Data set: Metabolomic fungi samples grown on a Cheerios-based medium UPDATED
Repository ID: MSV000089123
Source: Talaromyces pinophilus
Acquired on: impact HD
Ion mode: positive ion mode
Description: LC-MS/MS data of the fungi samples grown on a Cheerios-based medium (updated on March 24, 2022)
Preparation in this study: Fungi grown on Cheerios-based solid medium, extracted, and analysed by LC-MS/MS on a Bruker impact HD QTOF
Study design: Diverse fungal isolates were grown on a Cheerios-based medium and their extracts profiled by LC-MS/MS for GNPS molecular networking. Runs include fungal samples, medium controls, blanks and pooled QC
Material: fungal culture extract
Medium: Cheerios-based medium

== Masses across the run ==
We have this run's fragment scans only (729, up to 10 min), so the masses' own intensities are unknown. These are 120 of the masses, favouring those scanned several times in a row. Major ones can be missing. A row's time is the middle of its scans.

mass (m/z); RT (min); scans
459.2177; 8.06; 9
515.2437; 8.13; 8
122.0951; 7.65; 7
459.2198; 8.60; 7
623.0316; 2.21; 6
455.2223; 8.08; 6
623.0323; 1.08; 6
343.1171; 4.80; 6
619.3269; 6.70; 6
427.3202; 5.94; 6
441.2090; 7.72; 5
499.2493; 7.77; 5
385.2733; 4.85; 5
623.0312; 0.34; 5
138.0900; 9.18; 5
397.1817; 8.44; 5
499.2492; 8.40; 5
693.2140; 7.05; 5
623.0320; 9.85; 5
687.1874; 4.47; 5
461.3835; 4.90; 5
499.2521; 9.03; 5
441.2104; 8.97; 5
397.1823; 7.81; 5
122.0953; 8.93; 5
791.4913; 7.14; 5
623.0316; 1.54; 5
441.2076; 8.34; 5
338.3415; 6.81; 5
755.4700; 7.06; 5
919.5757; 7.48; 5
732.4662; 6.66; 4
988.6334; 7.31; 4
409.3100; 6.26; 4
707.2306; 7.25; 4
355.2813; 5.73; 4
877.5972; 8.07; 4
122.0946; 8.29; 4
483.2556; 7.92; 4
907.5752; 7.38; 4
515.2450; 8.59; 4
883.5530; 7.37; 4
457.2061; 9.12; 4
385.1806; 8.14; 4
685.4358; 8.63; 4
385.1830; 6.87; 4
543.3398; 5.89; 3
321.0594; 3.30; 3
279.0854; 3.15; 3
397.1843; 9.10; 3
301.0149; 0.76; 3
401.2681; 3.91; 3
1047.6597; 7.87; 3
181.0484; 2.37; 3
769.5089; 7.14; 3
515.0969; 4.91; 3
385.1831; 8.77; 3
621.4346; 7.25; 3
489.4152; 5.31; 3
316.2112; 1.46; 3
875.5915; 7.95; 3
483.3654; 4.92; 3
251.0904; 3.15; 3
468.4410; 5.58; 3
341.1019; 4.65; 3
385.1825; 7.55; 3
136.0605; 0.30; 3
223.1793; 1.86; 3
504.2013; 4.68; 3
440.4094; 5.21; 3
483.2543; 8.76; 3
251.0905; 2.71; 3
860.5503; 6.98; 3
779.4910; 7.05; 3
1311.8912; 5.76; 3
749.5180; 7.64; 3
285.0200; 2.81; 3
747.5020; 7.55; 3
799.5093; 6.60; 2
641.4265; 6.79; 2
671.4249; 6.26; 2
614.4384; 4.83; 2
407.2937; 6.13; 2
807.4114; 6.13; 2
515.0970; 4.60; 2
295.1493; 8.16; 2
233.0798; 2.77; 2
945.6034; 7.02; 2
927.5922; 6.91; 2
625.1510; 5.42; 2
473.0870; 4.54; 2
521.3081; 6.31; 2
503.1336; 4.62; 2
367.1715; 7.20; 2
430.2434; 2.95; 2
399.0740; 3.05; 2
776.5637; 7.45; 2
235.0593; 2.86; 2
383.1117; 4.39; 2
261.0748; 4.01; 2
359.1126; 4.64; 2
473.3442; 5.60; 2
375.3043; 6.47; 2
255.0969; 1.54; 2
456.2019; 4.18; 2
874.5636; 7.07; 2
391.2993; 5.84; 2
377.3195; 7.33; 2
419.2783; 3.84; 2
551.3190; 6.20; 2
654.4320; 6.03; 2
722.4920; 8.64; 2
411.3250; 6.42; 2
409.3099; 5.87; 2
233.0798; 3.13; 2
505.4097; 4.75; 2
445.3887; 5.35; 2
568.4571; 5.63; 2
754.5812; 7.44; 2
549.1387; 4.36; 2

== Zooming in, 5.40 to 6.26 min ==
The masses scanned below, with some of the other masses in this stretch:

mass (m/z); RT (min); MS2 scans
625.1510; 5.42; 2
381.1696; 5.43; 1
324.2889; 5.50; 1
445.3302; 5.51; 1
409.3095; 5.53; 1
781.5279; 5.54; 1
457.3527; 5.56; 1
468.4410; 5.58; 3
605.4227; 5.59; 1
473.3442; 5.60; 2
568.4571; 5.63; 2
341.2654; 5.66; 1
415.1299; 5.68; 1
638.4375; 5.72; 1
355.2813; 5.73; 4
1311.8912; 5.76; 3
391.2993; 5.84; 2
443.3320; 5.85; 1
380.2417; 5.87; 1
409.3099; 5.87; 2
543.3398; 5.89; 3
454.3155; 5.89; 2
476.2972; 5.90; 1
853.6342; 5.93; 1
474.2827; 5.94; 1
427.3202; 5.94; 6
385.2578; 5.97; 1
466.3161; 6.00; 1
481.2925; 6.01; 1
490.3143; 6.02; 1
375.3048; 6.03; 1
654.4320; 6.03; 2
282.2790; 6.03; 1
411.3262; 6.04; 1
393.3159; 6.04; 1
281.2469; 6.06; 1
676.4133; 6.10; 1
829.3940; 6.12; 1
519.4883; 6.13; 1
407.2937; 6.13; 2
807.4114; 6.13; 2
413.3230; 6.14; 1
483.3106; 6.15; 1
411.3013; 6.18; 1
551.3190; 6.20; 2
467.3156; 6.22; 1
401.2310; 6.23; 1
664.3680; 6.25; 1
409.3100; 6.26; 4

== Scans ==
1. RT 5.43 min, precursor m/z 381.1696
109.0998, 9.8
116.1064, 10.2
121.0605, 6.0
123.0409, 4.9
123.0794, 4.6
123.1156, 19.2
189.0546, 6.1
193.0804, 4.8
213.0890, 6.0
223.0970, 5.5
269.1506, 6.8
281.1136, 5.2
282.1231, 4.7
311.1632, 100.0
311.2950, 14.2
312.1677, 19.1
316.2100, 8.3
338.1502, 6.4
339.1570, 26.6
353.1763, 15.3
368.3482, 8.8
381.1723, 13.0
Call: C23H25O5+; most likely C23H24O5 as [M+H]+. No structure assigned. (p = 0.85).
Chance of each structure for C23H24O5 [M+H]+:
- rotiorin, CCC(C)C=C(C)C=CC1=CC2=CC3=C(C(C)=O)C(=O)OC3(C)C(=O)C2=CO1 (34%)
- CCC(C)C=C(C)C=CC1=CC2=CC(=O)C3(C)OC(=O)C(C(C)=O)=C3C2=CO1 (20%)
- not listed (46%)
Peak assignments:
- 109.0998 = C8H13+
- 123.0794 = C8H11O+
- 123.1156 = C9H15+
- 213.0890 = C14H13O2+
- 269.1506 = C18H21O2+
- 281.1136 = C18H17O3+
- 311.1632 = C20H23O3+ loss of C3H2O2
- 339.1570 = C21H23O4+ loss of C2H2O

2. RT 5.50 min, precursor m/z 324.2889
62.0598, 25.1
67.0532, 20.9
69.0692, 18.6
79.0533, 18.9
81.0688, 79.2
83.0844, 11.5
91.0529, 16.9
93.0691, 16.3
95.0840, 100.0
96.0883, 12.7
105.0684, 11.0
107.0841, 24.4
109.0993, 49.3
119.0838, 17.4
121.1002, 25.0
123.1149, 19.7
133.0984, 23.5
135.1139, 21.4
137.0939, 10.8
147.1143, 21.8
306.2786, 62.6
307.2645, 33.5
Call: Ion formula C20H38NO2+; adduct and structure open. (p = 1.00).
Peak assignments:
- 62.0598 = C2H8NO+
- 67.0532 = C5H7+
- 69.0692 = C5H9+
- 79.0533 = C6H7+
- 81.0688 = C6H9+
- 83.0844 = C6H11+
- 91.0529 = C7H7+
- 93.0691 = C7H9+
- 95.0840 = C7H11+
- 105.0684 = C8H9+
- 107.0841 = C8H11+
- 119.0838 = C9H11+
- 121.1002 = C9H13+
- 123.1149 = C9H15+
- 306.2786 = C20H36NO+ loss of H2O

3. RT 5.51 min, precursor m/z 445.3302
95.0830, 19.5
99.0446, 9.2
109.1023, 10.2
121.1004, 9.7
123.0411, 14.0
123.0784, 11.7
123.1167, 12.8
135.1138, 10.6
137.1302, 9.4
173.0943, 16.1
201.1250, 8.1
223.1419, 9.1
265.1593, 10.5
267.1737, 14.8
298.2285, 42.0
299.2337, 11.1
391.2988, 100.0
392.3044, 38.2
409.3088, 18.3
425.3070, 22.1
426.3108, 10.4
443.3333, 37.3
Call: Ion formula C28H45O4+; adduct and structure open. (p = 0.96). Likely class: Steroids and steroid derivatives.
Peak assignments:
- 121.1004 = C9H13+
- 123.1167 = C9H15+
- 173.0943 = C12H13O+
- 201.1250 = C14H17O+
- 298.2285 = C21H30O+•
- 391.2988 = C28H39O+ loss of 3 H2O
- 409.3088 = C28H41O2+ loss of 2 H2O

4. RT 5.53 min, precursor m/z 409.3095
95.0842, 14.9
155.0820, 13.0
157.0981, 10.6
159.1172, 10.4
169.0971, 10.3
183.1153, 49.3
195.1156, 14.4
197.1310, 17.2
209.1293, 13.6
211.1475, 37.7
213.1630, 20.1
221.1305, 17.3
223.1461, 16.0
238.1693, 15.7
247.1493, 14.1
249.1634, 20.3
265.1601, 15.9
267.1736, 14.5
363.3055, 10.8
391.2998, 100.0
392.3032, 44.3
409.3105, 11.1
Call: Ion formula probably C28H41O2+. (p = 0.83).
Chance of each structure for C28H40O2 [M+H]+:
- Ganodermaside B, CC(C)C(C)C=CC(C)C1CC(O)C2=C3C=CC4=CC(=O)CCC4(C)C3CCC21C (21%)
- gymnasterone C, CC(C)C(C)C=CC(C)C1CC(=O)C2=C3C=CC4=CC(O)CCC4(C)C3CCC21C (15%)
- not listed (64%)
Peak assignments:
- 95.0842 = C7H11+
- 183.1153 = C14H15+
- 195.1156 = C15H15+
- 197.1310 = C15H17+
- 211.1475 = C16H19+
- 213.1630 = C16H21+
- 221.1305 = C17H17+
- 223.1461 = C17H19+
- 238.1693 = C18H22+•
- 249.1634 = C19H21+
- 267.1736 = C19H23O+
- 409.3105 = C28H41O2+ precursor

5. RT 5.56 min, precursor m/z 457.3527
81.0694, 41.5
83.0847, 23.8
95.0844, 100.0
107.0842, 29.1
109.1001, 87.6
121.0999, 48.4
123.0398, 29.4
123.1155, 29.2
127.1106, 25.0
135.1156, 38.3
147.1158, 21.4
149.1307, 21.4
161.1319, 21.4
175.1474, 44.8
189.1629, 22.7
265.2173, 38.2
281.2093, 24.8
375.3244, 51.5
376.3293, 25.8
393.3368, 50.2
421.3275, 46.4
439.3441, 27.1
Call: Precursor loses CH2O2 + H2O to 393.3368. Tentative formulas, best first: C26H49O6+, score 0.80; C27H45N4O2+, score 0.14. Top candidate: [M+H]+ of C26H48O6. If C26H49O6+: assigned product ions: 421.3275 C26H45O4+, 375.3244 C25H43O2+, 281.2093 C17H29O3+, 189.1629 C14H21+, 175.1474 C13H19+, 161.1319 C12H17+, 149.1307 C11H17+, 147.1158 C11H15+, 135.1156 C10H15+, 127.1106 C8H15O+, 123.1155 C9H15+, 121.0999 C9H13+, 109.1001 C8H13+, 107.0842 C8H11+, 95.0844 C7H11+, 83.0847 C6H11+, 81.0694 C6H9+.

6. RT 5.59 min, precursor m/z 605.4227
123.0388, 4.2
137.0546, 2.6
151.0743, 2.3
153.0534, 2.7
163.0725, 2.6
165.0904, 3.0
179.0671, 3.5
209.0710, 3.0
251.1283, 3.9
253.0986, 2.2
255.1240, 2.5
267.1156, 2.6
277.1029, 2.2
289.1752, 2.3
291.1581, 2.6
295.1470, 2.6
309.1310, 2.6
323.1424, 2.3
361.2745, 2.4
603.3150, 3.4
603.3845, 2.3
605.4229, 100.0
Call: Ion formula probably C30H62NaO10+. This ion alone may not settle the call.

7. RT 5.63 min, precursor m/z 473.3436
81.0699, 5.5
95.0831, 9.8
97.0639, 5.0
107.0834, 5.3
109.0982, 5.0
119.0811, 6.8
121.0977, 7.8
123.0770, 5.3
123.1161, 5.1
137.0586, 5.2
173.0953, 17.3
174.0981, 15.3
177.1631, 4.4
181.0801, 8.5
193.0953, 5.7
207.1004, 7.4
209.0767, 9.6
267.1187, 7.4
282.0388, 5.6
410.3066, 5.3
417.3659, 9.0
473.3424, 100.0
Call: Ion formula probably C24H50NaO7+. This ion alone may not settle the call.

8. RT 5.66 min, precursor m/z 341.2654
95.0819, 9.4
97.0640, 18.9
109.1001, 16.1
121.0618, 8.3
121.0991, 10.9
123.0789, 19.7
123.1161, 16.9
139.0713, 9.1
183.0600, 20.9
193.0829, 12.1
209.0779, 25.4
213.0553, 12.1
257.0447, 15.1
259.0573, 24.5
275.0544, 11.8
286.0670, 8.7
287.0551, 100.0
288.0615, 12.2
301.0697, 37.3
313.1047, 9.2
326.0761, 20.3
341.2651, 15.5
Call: Ion formula probably C20H37O4+. A better scan would help confirm this. Much of the strong signal is not assigned to this ion.

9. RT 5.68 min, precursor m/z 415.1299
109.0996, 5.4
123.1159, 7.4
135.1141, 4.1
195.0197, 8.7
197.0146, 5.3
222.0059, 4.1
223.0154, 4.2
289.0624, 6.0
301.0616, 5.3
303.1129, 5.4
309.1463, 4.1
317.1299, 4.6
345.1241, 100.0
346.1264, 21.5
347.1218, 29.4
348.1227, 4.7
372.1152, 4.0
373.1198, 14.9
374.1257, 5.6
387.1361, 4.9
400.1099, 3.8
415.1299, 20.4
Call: C23H24ClO5+; most likely C23H23ClO5 as [M+H]+. No structure assigned. (p = 0.75).
Chance of each structure for C23H23ClO5 [M+H]+:
- Rubrorotiorin, CCC(C)C=C(C)C=CC1=CC2=C(Cl)C(=O)C3(C)OC(=O)C(C(C)=O)=C3C2=CO1 (35%)
- CCC(C)C=C(C)C=CC1=CC2=C(Cl)C3=C(C(C)=O)C(=O)OC3(C)C(=O)C2=CO1 (16%)
- not listed (49%)
Peak assignments:
- 109.0996 = C8H13+
- 123.1159 = C9H15+
- 195.0197 = C10H8ClO2+
- 197.0146 = C13H6Cl+
- 289.0624 = C16H14ClO3+
- 301.0616 = C17H14ClO3+
- 303.1129 = C18H20ClO2+
- 309.1463 = C20H21O3+
- 317.1299 = C19H22ClO2+ loss of C4H2O3
- 345.1241 = C20H22ClO3+ loss of C3H2O2
- 373.1198 = C21H22ClO4+ loss of C2H2O
- 415.1299 = C23H24ClO5+ precursor

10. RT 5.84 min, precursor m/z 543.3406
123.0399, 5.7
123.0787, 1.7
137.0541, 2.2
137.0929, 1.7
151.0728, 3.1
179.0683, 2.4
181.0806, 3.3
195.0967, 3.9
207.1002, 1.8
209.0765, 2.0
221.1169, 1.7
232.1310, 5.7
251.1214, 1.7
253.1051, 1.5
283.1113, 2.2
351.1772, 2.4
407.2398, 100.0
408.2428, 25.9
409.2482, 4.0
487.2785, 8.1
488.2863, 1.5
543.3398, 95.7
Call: Tentative formulas, best first: C31H47N2O6+, score 0.20.

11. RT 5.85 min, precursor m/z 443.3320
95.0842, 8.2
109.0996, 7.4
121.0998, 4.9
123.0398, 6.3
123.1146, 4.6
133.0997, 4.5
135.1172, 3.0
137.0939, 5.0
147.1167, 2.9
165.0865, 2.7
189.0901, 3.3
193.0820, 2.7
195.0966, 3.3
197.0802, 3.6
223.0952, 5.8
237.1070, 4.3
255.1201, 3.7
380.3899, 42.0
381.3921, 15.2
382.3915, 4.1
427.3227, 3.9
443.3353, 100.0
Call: By mass alone: 147.1167 C11H15+, 133.0997 C10H13+, 121.0998 C9H13+, 109.0996 C8H13+, 95.0842 C7H11+.

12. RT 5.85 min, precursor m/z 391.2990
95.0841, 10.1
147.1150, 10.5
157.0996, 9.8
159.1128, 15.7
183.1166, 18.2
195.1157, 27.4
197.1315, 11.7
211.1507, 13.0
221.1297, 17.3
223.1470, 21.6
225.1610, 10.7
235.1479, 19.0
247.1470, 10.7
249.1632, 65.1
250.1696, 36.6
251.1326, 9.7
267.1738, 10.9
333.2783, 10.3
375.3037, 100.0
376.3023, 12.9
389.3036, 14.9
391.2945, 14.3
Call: Ion formula probably C28H39O+. (p = 0.53).
Peak assignments:
- 95.0841 = C7H11+
- 147.1150 = C11H15+
- 157.0996 = C12H13+
- 183.1166 = C14H15+
- 195.1157 = C15H15+
- 197.1315 = C15H17+
- 221.1297 = C17H17+
- 223.1470 = C17H19+
- 225.1610 = C17H21+
- 235.1479 = C18H19+
- 247.1470 = C19H19+
- 249.1632 = C19H21+
- 250.1696 = C19H22+•
- 267.1738 = C19H23O+
- 391.2945 = C28H39O+ precursor

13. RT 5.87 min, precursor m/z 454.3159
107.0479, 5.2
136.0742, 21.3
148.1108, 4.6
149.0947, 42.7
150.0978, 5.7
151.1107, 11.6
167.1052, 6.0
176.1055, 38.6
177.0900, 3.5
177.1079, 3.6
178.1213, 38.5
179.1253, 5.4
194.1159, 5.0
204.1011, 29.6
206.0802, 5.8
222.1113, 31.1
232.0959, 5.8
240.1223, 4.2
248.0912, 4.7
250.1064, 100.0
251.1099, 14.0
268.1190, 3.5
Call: Ion formula probably C25H44NO6+. This ion alone may not settle the call. (p = 0.71).
Peak assignments:
- 107.0479 = C7H7O+
- 136.0742 = C8H10NO+
- 148.1108 = C10H14N+
- 149.0947 = C10H13O+
- 151.1107 = C10H15O+
- 167.1052 = C10H15O2+
- 176.1055 = C11H14NO+
- 178.1213 = C11H16NO+
- 194.1159 = C11H16NO2+
- 204.1011 = C12H14NO2+
- 206.0802 = C11H12NO3+
- 222.1113 = C12H16NO3+
- 232.0959 = C13H14NO3+
- 240.1223 = C12H18NO4+
- 248.0912 = C13H14NO4+

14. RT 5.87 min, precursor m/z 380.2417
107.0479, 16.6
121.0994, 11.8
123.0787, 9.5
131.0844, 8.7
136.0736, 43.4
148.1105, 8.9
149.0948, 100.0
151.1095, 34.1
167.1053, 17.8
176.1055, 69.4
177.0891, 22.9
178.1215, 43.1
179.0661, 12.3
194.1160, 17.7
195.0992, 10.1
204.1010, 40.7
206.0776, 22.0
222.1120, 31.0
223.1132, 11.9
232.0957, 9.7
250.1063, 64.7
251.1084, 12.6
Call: C21H34NO5+; most likely C21H33NO5 as [M+H]+. No structure assigned. (p = 0.82).
Peak assignments:
- 107.0479 = C7H7O+
- 121.0994 = C9H13+
- 123.0787 = C8H11O+
- 131.0844 = C10H11+
- 148.1105 = C10H14N+
- 149.0948 = C10H13O+
- 167.1053 = C10H15O2+
- 176.1055 = C11H14NO+
- 177.0891 = C11H13O2+
- 178.1215 = C11H16NO+
- 194.1160 = C11H16NO2+
- 195.0992 = C11H15O3+
- 204.1010 = C12H14NO2+
- 222.1120 = C12H16NO3+
- 250.1063 = C13H16NO4+

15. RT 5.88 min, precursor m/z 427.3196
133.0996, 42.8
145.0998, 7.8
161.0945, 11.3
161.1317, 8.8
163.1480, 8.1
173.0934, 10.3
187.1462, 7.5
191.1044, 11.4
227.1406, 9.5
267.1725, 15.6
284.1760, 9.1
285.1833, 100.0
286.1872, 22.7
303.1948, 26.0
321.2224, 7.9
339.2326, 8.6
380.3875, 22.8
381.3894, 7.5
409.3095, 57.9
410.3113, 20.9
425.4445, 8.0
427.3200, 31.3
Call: Ion formula C28H43O3+; adduct and structure open. (p = 1.00).
Peak assignments:
- 133.0996 = C10H13+
- 145.0998 = C11H13+
- 161.0945 = C11H13O+
- 161.1317 = C12H17+
- 163.1480 = C12H19+
- 187.1462 = C14H19+
- 191.1044 = C12H15O2+
- 227.1406 = C16H19O+
- 267.1725 = C19H23O+
- 285.1833 = C19H25O2+
- 303.1948 = C19H27O3+
- 409.3095 = C28H41O2+ loss of H2O
- 427.3200 = C28H43O3+ precursor

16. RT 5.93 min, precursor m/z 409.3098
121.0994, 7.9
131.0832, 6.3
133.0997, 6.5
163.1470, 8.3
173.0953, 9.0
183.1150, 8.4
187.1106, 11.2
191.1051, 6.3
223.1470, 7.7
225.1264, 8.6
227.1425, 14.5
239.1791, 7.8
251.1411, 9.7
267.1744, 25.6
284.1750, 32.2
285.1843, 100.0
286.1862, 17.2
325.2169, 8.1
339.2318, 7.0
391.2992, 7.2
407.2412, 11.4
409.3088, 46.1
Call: Ion formula C28H41O2+; adduct and structure open. (p = 0.99).
Peak assignments:
- 121.0994 = C9H13+
- 133.0997 = C10H13+
- 163.1470 = C12H19+
- 173.0953 = C12H13O+
- 183.1150 = C14H15+
- 187.1106 = C13H15O+
- 191.1051 = C12H15O2+
- 223.1470 = C17H19+
- 225.1264 = C16H17O+
- 227.1425 = C16H19O+
- 239.1791 = C18H23+
- 251.1411 = C18H19O+
- 284.1750 = C19H24O2+•
- 285.1843 = C19H25O2+
- 391.2992 = C28H39O+ loss of H2O
- 409.3088 = C28H41O2+ precursor

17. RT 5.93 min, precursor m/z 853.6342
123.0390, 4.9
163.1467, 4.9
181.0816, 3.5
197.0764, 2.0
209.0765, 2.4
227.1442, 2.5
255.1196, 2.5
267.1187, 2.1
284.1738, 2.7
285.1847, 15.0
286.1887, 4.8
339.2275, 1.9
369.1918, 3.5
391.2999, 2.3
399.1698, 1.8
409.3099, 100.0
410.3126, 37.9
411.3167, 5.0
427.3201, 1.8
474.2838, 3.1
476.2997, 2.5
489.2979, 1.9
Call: Ion formula probably C56H85O6+. This ion alone may not settle the call. (p = 0.51).
Peak assignments:
- 163.1467 = C12H19+
- 285.1847 = C19H25O2+
- 409.3099 = C28H41O2+

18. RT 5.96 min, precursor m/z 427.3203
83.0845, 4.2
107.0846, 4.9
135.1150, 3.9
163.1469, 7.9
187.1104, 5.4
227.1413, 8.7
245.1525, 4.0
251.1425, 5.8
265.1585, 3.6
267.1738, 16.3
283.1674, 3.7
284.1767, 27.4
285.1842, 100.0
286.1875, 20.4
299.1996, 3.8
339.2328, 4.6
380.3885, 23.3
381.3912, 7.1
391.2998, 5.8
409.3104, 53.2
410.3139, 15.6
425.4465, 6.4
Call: C28H43O3+; most likely C28H42O3 as [M+H]+. No structure assigned. (p = 0.90). Likely class: Steroids and steroid derivatives.
Chance of each structure for C28H42O3 [M+H]+:
- 3beta,14beta-dihydroxyergosta-5,8,22-trien-7-one, CC(C)C(C)C=CC(C)C1CCC2(O)C3=C(CCC12C)C1(C)CCC(O)CC1=CC3=O (6%)
- CC(C)C(C)C=CC(C)C1CC(O)C2C3=C(CCC12C)C1(C)CCC(O)CC1=CC3=O (in silico) (5%)
- CC(C)C(C)C=CC(C)C1(O)CCC2C3=C(CCC21C)C1(C)CCC(O)CC1=CC3=O (in silico) (3%)
- not listed (86%)
Peak assignments:
- 83.0845 = C6H11+
- 107.0846 = C8H11+
- 163.1469 = C12H19+
- 187.1104 = C13H15O+
- 227.1413 = C16H19O+
- 245.1525 = C16H21O2+
- 267.1738 = C19H23O+
- 284.1767 = C19H24O2+•
- 285.1842 = C19H25O2+

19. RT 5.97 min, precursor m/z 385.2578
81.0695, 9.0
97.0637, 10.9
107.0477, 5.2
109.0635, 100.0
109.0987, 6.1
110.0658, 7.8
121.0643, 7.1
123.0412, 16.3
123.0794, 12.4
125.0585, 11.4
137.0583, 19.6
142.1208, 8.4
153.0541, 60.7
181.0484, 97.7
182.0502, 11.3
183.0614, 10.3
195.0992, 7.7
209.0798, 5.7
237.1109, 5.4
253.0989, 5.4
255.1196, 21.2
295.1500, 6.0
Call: C21H37O6+; most likely C21H36O6 as [M+H]+. No structure assigned. (p = 0.91).
Chance of each structure for C21H36O6 [M+H]+:
- tributyl cyclohexane-1,2,3-tricarboxylate, CCCCOC(=O)C1CCCC(C(=O)OCCCC)C1C(=O)OCCCC (11%)
- tributyl cyclohexane-1,2,4-tricarboxylate, CCCCOC(=O)C1CCC(C(=O)OCCCC)C(C(=O)OCCCC)C1 (7%)
- tributyl cyclohexane-1,3,5-tricarboxylate, CCCCOC(=O)C1CC(C(=O)OCCCC)CC(C(=O)OCCCC)C1 (4%)
- tris(2-methylpropyl) cyclohexane-1,2,3-tricarboxylate, CC(C)COC(=O)C1CCCC(C(=O)OCC(C)C)C1C(=O)OCC(C)C (3%)
- not listed (75%)
Peak assignments:
- 81.0695 = C6H9+
- 97.0637 = C6H9O+
- 107.0477 = C7H7O+
- 109.0635 = C7H9O+
- 121.0643 = C8H9O+
- 123.0794 = C8H11O+
- 125.0585 = C7H9O2+
- 137.0583 = C8H9O2+
- 153.0541 = C8H9O3+
- 181.0484 = C9H9O4+
- 195.0992 = C11H15O3+
- 209.0798 = C11H13O4+
- 255.1196 = C13H19O5+

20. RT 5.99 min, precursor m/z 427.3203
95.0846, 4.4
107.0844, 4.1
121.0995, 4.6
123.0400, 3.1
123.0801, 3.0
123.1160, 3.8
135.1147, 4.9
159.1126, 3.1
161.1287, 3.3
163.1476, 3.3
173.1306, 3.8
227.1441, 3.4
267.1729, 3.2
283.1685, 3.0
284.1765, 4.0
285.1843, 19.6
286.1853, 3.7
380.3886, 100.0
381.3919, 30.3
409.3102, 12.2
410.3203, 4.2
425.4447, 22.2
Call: Ion formula probably C28H43O3+. Much of the strong signal is not assigned to this ion.

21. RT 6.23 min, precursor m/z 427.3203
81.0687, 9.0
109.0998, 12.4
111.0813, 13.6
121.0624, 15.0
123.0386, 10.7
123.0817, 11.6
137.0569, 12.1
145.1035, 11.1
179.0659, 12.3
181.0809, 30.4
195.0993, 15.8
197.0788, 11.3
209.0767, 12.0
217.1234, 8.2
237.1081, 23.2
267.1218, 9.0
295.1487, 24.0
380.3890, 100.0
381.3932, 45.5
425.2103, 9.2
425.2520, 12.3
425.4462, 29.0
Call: Ion formula probably C28H43O3+. Much of the strong signal is not assigned to this ion.

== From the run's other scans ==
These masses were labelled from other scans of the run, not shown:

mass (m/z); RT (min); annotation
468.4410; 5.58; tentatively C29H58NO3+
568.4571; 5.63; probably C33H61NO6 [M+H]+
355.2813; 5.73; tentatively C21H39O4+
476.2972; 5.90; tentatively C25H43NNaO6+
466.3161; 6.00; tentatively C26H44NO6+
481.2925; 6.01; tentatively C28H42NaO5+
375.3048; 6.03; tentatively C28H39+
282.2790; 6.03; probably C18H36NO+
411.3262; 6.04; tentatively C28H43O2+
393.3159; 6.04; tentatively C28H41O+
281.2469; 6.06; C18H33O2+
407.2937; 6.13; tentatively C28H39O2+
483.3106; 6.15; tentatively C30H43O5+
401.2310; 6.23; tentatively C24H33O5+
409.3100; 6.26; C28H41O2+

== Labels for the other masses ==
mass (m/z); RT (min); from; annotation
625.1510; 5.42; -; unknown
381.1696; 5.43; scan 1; probably C23H24O5 [M+H]+
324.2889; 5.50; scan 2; C20H38NO2+
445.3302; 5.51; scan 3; C28H45O4+
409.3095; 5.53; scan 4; tentatively C28H41O2+
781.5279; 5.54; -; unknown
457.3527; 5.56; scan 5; unknown
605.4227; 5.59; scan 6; tentatively C30H62NaO10+
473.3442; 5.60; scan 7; tentatively C24H50NaO7+
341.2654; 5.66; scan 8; tentatively C20H37O4+ (the spectrum may be mixed)
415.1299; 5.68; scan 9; probably C23H23ClO5 [M+H]+
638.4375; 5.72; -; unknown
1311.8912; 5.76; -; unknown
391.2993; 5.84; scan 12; tentatively C28H39O+
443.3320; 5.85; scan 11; unknown
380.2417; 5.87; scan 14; probably C21H33NO5 [M+H]+
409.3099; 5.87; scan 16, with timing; probably [M+H-H2O]+ of the molecule that gives 427.3202 (C28H42O3)
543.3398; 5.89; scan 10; unknown
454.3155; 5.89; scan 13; tentatively C25H44NO6+
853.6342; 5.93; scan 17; tentatively C56H85O6+
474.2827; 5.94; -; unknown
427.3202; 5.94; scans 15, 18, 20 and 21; probably C28H42O3 [M+H]+
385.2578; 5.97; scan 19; probably C21H36O6 [M+H]+
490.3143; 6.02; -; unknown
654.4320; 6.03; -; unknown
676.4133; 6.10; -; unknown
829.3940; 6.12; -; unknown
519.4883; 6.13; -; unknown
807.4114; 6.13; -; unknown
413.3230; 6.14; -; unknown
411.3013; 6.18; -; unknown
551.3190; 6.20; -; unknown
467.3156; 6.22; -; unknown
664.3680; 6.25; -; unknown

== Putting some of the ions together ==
- At 5.94 min, 2 masses probably come from one molecule, C28H42O3: 427.3202 [M+H]+ and 409.3099 [M+H-H2O]+.